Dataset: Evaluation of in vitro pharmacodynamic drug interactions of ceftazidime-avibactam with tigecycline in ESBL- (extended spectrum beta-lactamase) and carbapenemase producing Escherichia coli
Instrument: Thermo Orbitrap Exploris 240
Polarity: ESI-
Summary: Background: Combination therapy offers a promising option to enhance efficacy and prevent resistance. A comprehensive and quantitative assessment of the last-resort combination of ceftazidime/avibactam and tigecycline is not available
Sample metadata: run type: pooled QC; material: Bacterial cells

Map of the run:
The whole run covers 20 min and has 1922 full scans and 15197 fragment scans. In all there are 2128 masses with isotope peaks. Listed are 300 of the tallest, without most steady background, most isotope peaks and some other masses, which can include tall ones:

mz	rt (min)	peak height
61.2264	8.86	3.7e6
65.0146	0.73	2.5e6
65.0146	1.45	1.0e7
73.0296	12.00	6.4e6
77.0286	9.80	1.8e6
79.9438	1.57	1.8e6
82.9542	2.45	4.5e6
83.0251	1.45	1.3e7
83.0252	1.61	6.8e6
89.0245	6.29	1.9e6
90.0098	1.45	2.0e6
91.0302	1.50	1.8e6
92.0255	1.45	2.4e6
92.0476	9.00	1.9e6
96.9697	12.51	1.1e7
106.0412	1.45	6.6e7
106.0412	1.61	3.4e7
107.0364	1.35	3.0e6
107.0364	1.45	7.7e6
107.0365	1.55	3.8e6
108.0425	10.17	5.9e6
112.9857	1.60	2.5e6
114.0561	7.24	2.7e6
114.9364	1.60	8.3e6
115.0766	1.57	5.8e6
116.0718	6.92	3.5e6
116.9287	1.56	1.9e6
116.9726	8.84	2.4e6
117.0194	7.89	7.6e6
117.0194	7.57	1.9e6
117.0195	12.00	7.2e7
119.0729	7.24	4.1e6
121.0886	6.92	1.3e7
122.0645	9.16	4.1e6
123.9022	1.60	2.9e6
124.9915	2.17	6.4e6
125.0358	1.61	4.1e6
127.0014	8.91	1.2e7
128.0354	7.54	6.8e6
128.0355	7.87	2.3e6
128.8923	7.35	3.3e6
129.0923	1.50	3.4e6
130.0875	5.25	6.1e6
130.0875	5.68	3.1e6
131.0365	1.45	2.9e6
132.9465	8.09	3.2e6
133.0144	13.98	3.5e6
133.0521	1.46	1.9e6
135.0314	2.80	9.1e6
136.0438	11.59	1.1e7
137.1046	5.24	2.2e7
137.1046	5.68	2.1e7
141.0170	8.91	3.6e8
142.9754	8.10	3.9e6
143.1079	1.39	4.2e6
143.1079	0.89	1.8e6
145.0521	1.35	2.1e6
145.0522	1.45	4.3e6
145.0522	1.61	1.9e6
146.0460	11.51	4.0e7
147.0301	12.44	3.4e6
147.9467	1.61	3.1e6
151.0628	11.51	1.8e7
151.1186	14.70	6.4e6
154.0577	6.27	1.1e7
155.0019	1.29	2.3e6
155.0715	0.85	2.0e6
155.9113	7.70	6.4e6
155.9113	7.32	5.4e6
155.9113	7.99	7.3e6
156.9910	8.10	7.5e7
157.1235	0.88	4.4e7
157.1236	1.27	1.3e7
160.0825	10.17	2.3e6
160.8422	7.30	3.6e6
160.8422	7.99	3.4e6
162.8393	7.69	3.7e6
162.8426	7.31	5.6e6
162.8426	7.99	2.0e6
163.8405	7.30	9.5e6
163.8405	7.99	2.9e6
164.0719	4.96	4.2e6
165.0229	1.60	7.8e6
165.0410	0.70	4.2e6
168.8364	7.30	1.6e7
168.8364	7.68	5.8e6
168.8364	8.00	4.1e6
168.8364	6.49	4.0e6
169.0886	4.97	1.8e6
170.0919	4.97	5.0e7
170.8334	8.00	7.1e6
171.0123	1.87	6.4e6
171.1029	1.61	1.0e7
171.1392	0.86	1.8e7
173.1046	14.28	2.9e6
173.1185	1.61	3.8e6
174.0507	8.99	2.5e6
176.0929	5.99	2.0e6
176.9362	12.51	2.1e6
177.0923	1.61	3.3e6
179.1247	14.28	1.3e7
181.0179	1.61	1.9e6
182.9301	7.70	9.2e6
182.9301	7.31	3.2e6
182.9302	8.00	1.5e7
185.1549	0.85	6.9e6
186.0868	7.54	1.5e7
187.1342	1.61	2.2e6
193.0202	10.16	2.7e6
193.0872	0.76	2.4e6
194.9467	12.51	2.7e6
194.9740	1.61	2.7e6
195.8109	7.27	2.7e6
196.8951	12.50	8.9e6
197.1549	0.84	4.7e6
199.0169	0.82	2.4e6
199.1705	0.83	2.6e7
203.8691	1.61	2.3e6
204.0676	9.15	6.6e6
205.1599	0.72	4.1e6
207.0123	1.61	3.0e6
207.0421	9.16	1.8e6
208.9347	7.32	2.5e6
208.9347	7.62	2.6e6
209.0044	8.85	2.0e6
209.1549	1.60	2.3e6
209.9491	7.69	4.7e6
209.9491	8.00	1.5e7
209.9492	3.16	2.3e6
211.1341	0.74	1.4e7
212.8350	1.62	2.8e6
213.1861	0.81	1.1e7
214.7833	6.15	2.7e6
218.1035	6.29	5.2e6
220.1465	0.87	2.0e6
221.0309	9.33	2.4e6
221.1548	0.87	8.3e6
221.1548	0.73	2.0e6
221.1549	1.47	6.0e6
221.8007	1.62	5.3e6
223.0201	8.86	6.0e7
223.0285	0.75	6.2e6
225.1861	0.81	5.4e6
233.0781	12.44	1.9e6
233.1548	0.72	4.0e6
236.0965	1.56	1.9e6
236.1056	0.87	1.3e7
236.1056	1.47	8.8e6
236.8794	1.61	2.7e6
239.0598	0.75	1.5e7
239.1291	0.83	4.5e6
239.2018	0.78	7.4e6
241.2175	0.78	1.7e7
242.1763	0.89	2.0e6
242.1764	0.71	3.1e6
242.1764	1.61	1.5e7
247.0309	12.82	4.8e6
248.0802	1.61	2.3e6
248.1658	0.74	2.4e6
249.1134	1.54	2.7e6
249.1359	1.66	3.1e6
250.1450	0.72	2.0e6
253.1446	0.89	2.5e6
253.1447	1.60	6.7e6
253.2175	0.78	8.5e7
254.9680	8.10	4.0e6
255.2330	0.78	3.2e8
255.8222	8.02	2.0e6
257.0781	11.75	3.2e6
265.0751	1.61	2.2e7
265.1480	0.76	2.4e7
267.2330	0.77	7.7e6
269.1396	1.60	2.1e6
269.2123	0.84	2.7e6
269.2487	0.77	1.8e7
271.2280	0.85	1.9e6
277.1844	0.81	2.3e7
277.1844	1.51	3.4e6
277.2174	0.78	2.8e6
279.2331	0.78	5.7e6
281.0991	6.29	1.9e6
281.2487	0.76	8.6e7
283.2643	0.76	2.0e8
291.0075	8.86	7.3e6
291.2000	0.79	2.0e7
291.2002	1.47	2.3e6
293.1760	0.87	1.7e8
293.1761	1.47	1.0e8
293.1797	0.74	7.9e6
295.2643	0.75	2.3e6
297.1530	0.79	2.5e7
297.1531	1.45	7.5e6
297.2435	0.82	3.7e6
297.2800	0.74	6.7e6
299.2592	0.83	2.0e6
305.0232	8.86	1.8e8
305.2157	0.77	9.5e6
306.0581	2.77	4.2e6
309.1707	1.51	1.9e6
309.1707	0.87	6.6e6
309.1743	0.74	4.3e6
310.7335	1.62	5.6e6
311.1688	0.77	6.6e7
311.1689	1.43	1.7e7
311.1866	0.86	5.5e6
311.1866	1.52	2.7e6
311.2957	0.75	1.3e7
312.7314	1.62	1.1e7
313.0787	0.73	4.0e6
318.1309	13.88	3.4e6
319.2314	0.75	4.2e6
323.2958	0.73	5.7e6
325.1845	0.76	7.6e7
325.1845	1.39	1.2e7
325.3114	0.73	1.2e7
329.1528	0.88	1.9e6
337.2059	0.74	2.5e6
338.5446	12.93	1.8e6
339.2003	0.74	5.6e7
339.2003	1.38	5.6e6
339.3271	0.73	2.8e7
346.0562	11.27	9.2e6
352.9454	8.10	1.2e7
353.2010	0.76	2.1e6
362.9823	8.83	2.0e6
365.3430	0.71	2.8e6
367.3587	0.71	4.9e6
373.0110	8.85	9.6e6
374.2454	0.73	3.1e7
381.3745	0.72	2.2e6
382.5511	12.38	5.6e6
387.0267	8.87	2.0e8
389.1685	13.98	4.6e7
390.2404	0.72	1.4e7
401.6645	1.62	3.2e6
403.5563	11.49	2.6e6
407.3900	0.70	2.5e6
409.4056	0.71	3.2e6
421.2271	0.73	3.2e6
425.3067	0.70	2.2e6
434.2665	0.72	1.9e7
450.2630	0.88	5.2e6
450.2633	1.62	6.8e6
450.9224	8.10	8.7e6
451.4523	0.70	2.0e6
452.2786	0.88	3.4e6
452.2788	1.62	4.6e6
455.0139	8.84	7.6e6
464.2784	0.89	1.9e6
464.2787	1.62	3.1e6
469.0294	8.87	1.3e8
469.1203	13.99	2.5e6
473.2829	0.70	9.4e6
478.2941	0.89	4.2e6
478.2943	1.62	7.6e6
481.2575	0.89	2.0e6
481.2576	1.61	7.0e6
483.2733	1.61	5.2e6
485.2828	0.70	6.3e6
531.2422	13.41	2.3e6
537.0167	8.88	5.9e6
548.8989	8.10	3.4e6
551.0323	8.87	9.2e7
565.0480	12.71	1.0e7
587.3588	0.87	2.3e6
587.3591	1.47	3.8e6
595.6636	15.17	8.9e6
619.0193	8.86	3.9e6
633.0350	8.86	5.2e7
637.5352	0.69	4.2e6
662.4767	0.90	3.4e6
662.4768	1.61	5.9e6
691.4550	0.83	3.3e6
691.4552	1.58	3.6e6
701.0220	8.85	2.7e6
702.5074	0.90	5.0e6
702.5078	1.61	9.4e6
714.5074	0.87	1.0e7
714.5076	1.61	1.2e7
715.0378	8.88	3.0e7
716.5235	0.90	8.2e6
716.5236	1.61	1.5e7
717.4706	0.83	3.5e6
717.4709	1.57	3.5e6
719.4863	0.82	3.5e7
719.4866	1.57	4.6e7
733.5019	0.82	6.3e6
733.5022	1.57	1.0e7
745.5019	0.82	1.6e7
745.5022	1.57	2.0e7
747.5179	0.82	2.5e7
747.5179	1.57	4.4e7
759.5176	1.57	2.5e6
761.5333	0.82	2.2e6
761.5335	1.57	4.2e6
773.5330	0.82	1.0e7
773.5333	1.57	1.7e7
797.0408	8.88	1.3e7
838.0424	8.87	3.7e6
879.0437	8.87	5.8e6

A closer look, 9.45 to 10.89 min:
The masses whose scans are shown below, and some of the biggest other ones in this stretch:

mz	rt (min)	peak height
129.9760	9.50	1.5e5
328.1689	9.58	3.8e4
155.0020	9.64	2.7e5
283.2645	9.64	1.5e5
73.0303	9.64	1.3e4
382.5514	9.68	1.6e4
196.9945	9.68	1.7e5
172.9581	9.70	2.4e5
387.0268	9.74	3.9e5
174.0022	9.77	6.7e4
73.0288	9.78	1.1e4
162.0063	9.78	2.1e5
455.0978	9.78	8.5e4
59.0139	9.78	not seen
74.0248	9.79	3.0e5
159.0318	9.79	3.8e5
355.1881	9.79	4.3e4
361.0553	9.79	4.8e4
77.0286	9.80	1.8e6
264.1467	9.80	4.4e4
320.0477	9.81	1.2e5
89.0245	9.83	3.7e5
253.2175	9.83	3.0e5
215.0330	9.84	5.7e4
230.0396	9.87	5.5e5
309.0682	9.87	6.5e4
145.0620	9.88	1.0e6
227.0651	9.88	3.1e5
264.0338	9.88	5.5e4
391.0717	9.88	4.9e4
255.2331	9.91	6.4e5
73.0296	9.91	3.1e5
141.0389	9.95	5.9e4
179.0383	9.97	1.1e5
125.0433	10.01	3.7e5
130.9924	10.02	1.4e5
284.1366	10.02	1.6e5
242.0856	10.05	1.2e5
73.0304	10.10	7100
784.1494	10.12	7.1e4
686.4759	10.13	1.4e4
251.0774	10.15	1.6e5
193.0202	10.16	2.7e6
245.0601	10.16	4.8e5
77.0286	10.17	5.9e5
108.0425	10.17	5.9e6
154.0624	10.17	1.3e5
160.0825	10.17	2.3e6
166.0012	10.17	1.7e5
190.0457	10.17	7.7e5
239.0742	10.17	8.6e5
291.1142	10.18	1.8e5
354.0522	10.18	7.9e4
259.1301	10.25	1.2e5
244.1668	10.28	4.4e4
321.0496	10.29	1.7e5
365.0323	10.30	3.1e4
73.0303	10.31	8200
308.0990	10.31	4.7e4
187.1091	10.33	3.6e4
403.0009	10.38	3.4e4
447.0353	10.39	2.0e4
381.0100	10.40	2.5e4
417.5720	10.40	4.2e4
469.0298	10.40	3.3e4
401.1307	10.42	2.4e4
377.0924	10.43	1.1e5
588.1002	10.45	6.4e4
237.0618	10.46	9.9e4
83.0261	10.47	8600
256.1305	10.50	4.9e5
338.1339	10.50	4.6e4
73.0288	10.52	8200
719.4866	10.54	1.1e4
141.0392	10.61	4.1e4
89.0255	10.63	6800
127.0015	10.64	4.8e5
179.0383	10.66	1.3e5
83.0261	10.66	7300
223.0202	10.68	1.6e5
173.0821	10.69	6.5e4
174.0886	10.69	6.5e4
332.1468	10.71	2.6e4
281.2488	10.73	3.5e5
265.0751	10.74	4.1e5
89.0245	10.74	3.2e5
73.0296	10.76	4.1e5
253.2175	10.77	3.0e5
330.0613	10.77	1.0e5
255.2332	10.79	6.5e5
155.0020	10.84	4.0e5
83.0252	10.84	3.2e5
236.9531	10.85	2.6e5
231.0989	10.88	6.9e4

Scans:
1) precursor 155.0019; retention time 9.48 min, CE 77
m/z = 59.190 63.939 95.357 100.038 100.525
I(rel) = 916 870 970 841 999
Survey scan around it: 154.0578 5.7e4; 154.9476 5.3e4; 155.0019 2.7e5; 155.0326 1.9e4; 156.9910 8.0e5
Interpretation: Best ion formula, uncertain: C3H7O5S-. A better scan would help confirm this. Some main peaks are unassigned, so the spectrum may be mixed.

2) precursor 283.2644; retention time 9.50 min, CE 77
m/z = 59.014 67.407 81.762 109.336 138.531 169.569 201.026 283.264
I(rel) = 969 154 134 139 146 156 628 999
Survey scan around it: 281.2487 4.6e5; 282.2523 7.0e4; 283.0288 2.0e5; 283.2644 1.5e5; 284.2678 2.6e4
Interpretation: Likely formula C18H36O2 ([M-H]-, ion C18H35O2-). The spectrum may be mixed.

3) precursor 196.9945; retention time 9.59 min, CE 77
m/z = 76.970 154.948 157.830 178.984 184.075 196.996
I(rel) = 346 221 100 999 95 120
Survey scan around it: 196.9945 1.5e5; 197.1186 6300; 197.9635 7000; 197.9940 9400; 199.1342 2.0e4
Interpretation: Reads as inorganic or metal-containing ion. A better scan would help confirm this. Estimated probability 0.78.

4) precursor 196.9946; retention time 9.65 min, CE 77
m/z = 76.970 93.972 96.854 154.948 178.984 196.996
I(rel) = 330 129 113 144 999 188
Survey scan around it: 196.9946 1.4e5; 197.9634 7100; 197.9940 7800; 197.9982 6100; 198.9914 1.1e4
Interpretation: Reads as inorganic or metal-containing ion. A better scan would help confirm this. Estimated probability 0.78.

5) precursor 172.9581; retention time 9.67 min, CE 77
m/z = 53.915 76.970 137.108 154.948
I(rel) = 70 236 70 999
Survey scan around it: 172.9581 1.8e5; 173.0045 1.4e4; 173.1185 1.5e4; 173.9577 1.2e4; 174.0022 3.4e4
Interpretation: The ion is C2H5O5S2-. A better scan would help confirm this. Estimated probability 0.93.
Peak formulas, by exact mass: 76.970 CHO2S- (loss of CH4O3S); 154.948 C2H3O4S2- (loss of H2O)

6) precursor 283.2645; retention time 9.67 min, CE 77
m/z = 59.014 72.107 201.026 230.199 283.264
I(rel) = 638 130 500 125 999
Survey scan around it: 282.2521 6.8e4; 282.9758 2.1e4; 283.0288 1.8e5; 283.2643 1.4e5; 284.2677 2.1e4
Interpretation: Likely formula C18H36O2 ([M-H]-, ion C18H35O2-). The spectrum may be mixed.

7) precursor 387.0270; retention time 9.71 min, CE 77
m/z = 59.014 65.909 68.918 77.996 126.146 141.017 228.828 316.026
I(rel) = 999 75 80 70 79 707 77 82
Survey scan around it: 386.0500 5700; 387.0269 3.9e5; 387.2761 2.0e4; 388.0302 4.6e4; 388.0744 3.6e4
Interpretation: Probably not a sample metabolite as such: salt cluster ion, C10H15O10Na4-. A better scan would help confirm this. Estimated probability 0.85.

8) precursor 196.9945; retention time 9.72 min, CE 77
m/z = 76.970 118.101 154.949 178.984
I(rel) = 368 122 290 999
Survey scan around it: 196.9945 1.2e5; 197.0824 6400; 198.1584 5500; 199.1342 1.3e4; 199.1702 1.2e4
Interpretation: Reads as inorganic or metal-containing ion. A better scan would help confirm this. Estimated probability 0.78.

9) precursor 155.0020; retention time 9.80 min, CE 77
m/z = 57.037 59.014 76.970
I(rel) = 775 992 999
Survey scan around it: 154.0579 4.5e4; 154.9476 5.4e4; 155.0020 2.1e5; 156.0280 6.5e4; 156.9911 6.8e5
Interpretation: The ion is C3H7O5S-. Estimated probability 0.90.
Peak formulas, by exact mass: 59.014 C2H3O2- (loss of CH4O3S); 76.970 CHO2S- (loss of C2H6O3)

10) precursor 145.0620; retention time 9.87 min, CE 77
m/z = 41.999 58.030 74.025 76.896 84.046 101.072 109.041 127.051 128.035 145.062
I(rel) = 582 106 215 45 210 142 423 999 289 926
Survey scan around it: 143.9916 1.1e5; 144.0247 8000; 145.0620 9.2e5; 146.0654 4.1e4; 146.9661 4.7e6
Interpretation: Putatively Glutamine (C5H10N2O3, [M-H]-): N=C(O)CCC(N)C(=O)O Ambiguous: Ala-gly (CC(N)C(O)=NCC(=O)O) fits too. (Organic acids and derivatives / Carboxylic acids and derivatives).
Peak formulas, by exact mass: 74.025 C2H4NO2- (loss of C3H5NO); 84.046 C4H6NO- (loss of CH3NO2); 101.072 C4H9N2O- (loss of CO2); 109.041 C5H5N2O- (loss of 2 H2O); 127.051 C5H7N2O2- (loss of H2O); 128.035 C5H6NO3- (loss of NH3); 145.062 C5H9N2O3- precursor

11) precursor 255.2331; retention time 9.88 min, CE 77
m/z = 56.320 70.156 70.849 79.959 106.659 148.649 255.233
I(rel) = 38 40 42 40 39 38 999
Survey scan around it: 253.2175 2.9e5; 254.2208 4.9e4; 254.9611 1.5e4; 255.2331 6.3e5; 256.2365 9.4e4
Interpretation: The ion is C16H31O2-. A better scan would help confirm this.

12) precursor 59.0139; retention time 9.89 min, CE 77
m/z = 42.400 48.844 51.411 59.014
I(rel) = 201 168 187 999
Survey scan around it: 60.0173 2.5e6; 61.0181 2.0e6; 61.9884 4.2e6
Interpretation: The ion is C2H3O2-. A better scan would help confirm this.

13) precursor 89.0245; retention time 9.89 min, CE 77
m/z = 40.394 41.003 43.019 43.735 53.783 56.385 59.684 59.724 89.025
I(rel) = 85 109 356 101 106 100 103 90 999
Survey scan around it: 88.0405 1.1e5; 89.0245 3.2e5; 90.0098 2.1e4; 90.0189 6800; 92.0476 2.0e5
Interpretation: The ion is C3H5O3-.

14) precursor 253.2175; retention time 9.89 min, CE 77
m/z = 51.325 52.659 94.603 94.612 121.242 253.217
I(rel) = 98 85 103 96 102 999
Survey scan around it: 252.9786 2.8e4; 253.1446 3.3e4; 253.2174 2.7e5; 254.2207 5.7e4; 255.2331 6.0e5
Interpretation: The ion is C16H29O2-. A better scan would help confirm this.

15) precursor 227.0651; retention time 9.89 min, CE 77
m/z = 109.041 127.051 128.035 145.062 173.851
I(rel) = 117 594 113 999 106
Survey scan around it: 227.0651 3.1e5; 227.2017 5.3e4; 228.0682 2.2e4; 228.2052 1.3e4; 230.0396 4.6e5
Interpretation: Appears at about the same time as scan 10, and the two masses fit one molecule, C5H10N2O3, as [M-H]- there and [M-H+CH3COONa]- here. From this scan alone: No confident match or formula.

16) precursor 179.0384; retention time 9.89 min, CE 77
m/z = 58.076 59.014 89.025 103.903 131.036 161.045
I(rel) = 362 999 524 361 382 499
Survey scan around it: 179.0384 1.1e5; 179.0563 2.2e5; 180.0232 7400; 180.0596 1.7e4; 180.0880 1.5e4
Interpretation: Likely formula C6H12O4S ([M-H]-, ion C6H11O4S-). A better scan would help confirm this. Estimated probability 0.78. The spectrum may be mixed.
Chance of each structure for C6H12O4S [M-H]-: CC(O)(C=S)C(O)C(O)CO, p=21%; 3,4,5,6-tetrahydroxyhexane-2-thione, CC(=S)C(O)C(O)C(O)CO, p=5%; other, p=74%
Peak formulas, by exact mass: 59.014 C2H3O2- (loss of C4H8O2S); 89.025 C3H5O3- (loss of C3H6OS); 131.036 C5H7O4- (loss of CH4S)

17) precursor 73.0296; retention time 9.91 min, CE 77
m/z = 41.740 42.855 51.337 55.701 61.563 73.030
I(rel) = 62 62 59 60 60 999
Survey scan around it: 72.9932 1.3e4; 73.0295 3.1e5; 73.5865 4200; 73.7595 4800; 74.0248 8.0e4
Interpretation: Best ion formula, uncertain: C3H5O2-. A better scan would help confirm this.

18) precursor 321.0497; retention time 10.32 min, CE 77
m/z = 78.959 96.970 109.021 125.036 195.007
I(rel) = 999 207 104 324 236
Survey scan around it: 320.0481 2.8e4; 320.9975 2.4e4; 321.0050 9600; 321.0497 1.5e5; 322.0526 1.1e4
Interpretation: The ion is C10H14N2O8P-. Estimated probability 1.00. Likely class: Pyrimidine nucleotides.
Peak formulas, by exact mass: 78.959 O3P-; 96.970 H2O4P-; 125.036 C5H5N2O2- (loss of C5H9O6P); 195.007 C5H8O6P- (loss of C5H6N2O2)

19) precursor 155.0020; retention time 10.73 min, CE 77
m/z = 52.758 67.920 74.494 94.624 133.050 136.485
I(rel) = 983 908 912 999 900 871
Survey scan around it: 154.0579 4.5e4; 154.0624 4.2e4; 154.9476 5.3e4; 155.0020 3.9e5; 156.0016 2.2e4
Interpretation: Best ion formula, uncertain: C3H7O5S-. A better scan would help confirm this. Some main peaks are unassigned, so the spectrum may be mixed.

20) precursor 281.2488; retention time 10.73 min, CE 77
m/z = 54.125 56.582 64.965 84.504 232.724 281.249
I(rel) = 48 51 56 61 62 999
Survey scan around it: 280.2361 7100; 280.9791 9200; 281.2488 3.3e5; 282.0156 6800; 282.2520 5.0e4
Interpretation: The ion is C18H33O2-. A better scan would help confirm this.

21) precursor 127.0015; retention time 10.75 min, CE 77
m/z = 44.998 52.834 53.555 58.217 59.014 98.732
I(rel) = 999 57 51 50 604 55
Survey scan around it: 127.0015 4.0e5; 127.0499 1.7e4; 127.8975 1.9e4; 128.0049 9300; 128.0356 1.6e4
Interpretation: Probably not a sample metabolite as such: salt cluster ion, C3H4O4Na-. Estimated probability 0.97.

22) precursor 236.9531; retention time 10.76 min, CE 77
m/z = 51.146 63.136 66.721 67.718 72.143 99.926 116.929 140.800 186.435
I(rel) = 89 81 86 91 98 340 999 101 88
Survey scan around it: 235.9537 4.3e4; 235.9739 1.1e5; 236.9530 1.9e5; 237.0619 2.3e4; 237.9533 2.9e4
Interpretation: Reads as inorganic or metal-containing ion. A better scan would help confirm this. Estimated probability 0.78.

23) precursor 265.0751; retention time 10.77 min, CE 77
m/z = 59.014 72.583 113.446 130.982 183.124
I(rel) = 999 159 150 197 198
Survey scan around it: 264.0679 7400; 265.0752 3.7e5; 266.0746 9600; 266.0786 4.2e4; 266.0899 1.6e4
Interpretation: Best ion formula, uncertain: C10H17O6S-. Estimated probability 0.71.
Peak formulas, by exact mass: 59.014 C2H3O2-; 130.982 C4H3O3S- (loss of C6H14O3)

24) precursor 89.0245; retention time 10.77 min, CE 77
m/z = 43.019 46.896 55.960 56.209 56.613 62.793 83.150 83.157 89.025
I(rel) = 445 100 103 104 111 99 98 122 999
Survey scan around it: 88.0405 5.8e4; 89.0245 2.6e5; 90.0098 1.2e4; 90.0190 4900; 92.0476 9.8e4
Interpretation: The ion is C3H5O3-. A better scan would help confirm this.

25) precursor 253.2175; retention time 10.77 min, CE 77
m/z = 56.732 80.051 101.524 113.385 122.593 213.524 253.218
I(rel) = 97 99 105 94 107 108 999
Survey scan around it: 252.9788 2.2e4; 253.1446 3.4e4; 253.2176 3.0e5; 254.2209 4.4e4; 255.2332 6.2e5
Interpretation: The ion is C16H29O2-. A better scan would help confirm this.

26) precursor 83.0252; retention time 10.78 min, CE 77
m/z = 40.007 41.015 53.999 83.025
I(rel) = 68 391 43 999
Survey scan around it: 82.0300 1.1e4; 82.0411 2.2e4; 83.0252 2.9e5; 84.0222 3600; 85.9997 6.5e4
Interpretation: Likely formula C3H4N2O ([M-H]-, ion C3H3N2O-). Estimated probability 0.78.
Peak formulas, by exact mass: 53.999 C2NO- (loss of CH3N); 83.025 C3H3N2O- precursor

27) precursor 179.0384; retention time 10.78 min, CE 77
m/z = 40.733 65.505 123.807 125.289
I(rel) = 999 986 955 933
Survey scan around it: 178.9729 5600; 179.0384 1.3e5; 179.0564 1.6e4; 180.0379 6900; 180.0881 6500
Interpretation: Best ion formula, uncertain: C6H11O4S-. A better scan would help confirm this. Some main peaks are unassigned, so the spectrum may be mixed.

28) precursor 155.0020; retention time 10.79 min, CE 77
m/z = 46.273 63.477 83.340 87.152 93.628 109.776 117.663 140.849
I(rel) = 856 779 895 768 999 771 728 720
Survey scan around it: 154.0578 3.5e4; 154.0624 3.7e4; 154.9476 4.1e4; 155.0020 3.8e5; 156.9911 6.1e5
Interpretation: Best ion formula, uncertain: C3H7O5S-. A better scan would help confirm this. Some main peaks are unassigned, so the spectrum may be mixed.

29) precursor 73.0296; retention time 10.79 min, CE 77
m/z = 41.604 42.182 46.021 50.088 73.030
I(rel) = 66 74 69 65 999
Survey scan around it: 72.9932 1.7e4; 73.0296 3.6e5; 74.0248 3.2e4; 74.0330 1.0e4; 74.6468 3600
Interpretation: The ion is C3H5O2-. A better scan would help confirm this.

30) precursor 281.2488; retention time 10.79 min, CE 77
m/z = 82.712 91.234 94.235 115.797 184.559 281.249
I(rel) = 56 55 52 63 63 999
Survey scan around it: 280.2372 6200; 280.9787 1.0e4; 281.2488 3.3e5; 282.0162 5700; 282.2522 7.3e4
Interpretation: The ion is C18H33O2-. A better scan would help confirm this.

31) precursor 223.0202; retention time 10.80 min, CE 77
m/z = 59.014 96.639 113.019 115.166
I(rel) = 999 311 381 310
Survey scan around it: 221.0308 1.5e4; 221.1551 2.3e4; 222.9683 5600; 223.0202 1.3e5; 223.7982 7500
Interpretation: Probably not a sample metabolite as such: salt cluster ion, C6H9O6Na2-. A better scan would help confirm this. Estimated probability 0.95.

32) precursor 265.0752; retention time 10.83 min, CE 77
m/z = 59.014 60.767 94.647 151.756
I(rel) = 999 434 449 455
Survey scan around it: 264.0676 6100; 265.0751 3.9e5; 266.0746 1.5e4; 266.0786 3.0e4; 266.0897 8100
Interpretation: The ion is C10H17O6S-. A better scan would help confirm this. Some main peaks are unassigned, so the spectrum may be mixed.

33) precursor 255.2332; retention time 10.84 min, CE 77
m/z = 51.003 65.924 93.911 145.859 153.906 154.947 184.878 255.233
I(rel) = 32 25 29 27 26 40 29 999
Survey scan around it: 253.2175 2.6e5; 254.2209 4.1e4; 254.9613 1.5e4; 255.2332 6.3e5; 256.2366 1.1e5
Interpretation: Best ion formula, uncertain: C16H31O2-.

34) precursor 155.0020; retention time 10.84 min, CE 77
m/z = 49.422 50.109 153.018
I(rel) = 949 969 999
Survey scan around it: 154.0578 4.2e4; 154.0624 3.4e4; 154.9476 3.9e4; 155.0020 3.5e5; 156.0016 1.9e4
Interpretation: Best ion formula, uncertain: C3H7O5S-. A better scan would help confirm this. Some main peaks are unassigned, so the spectrum may be mixed.

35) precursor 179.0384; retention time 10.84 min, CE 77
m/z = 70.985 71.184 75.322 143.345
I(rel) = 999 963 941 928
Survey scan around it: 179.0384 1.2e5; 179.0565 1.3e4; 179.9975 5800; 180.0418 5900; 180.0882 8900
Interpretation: Best ion formula, uncertain: C6H11O4S-. This ion alone may not settle the call. Some main peaks are unassigned, so the spectrum may be mixed.

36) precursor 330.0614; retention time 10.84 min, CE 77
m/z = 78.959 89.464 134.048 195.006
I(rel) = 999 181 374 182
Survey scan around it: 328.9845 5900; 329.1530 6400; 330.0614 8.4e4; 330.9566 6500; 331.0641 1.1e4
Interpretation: [M-H]- of C10H14N5O6P: Deoxyadenosine monophosphate, Nc1ncnc2c1ncn2C1CC(O)C(COP(=O)(O)O)O1, or an isomer much like it. Estimated probability 0.95. Likely class: Purine nucleotides.
Peak formulas, by exact mass: 78.959 O3P-; 134.048 C5H4N5- (loss of C5H9O6P); 195.006 C5H8O6P- (loss of C5H5N5)

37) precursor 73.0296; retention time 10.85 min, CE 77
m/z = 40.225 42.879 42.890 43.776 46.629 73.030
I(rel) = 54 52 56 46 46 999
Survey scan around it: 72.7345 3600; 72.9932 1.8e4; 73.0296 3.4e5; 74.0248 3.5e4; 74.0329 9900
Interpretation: The ion is C3H5O2-. A better scan would help confirm this.

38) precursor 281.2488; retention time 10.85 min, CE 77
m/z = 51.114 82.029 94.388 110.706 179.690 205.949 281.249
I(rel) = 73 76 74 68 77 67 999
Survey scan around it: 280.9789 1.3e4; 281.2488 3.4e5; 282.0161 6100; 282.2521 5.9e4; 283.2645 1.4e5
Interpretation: The ion is C18H33O2-. A better scan would help confirm this.

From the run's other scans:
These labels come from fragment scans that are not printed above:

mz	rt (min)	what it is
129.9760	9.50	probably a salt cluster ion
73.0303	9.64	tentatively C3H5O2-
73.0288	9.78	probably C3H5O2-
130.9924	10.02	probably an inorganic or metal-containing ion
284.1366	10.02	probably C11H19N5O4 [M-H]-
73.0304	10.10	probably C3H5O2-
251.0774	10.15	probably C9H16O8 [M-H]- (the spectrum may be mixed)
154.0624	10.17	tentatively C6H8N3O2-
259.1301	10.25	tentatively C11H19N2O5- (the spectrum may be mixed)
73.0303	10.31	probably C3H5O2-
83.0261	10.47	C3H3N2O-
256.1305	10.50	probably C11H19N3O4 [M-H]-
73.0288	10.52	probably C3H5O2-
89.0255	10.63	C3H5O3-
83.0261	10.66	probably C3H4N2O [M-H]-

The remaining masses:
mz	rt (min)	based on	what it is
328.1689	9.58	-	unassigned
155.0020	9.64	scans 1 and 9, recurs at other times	tentatively C3H7O5S- (the spectrum may be mixed) (perhaps background, or a peak's tail)
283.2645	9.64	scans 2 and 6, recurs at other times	probably C18H36O2 [M-H]- (the spectrum may be mixed) (perhaps background, or a peak's tail)
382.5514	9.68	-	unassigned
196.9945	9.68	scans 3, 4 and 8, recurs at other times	probably an inorganic or metal-containing ion (perhaps background, or a peak's tail)
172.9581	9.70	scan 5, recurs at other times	probably C2H5O5S2- (perhaps background, or a peak's tail)
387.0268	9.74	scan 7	probably a salt cluster ion
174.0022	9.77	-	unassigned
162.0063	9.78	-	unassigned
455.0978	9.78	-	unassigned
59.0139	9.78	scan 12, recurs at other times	probably C2H3O2- (not in the survey scan, so doubtful) (perhaps background, or a peak's tail)
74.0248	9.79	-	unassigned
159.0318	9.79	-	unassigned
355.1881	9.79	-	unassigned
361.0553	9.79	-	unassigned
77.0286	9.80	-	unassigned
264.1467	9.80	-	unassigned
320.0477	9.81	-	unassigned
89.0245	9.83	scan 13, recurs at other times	probably C3H5O3- (perhaps background, or a peak's tail)
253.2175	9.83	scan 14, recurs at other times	probably C16H29O2- (perhaps background, or a peak's tail)
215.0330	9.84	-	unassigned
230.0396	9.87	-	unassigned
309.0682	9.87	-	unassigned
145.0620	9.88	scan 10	putatively Glutamine or an isomer, C5H10N2O3 [M-H]-
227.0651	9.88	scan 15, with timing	probably [M-H+CH3COONa]- of the molecule that gives 145.0620 (putatively Glutamine or an isomer)
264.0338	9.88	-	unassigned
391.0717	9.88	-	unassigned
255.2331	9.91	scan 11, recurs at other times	probably C16H31O2- (perhaps background, or a peak's tail)
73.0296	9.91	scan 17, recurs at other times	tentatively C3H5O2- (perhaps background, or a peak's tail)
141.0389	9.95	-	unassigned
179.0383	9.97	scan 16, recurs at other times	probably C6H12O4S [M-H]- (the spectrum may be mixed) (perhaps background, or a peak's tail)
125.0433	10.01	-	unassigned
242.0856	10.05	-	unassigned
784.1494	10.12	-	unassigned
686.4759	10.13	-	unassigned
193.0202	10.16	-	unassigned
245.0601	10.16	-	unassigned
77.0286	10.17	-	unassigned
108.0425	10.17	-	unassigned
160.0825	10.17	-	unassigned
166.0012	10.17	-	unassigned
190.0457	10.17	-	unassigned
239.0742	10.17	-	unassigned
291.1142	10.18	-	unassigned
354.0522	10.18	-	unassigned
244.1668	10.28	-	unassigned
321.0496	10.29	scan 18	C10H14N2O8P-
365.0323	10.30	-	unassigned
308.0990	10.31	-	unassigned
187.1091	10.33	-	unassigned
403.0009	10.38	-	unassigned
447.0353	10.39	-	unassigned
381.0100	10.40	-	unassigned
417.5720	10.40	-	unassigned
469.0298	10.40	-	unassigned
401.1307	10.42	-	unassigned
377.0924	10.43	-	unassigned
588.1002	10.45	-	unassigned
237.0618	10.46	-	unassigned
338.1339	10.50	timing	probably [M-H+CH3COONa]- of the molecule that gives 256.1305 (C11H19N3O4)
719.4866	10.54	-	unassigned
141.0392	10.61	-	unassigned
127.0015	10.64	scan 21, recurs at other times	probably a salt cluster ion (perhaps background, or a peak's tail)
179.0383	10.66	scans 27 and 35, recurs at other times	tentatively C6H11O4S- (the spectrum may be mixed) (perhaps background, or a peak's tail)
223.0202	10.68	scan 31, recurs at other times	probably a salt cluster ion (perhaps background, or a peak's tail)
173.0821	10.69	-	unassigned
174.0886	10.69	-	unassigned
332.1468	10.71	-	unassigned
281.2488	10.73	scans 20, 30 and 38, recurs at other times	probably C18H33O2- (perhaps background, or a peak's tail)
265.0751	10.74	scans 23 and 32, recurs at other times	tentatively C10H17O6S- (perhaps background, or a peak's tail)
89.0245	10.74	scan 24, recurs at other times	probably C3H5O3- (perhaps background, or a peak's tail)
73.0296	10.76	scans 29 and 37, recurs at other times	probably C3H5O2- (perhaps background, or a peak's tail)
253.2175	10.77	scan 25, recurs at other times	probably C16H29O2- (perhaps background, or a peak's tail)
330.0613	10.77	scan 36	Deoxyadenosine monophosphate or an isomer, C10H14N5O6P [M-H]-
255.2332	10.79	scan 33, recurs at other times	tentatively C16H31O2- (perhaps background, or a peak's tail)
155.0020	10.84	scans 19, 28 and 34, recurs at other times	tentatively C3H7O5S- (the spectrum may be mixed) (perhaps background, or a peak's tail)
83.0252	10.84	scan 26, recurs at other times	probably C3H4N2O [M-H]- (perhaps background, or a peak's tail)
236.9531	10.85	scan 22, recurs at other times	probably an inorganic or metal-containing ion (perhaps background, or a peak's tail)
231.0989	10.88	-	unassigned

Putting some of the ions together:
- At 9.88 min, 2 masses probably come from one molecule, putatively Glutamine or an isomer (C5H10N2O3): 145.0620 [M-H]- and 227.0651 [M-H+CH3COONa]-.
- At 10.50 min, 2 masses probably come from one molecule, C11H19N3O4: 256.1305 [M-H]- and 338.1339 [M-H+CH3COONa]-.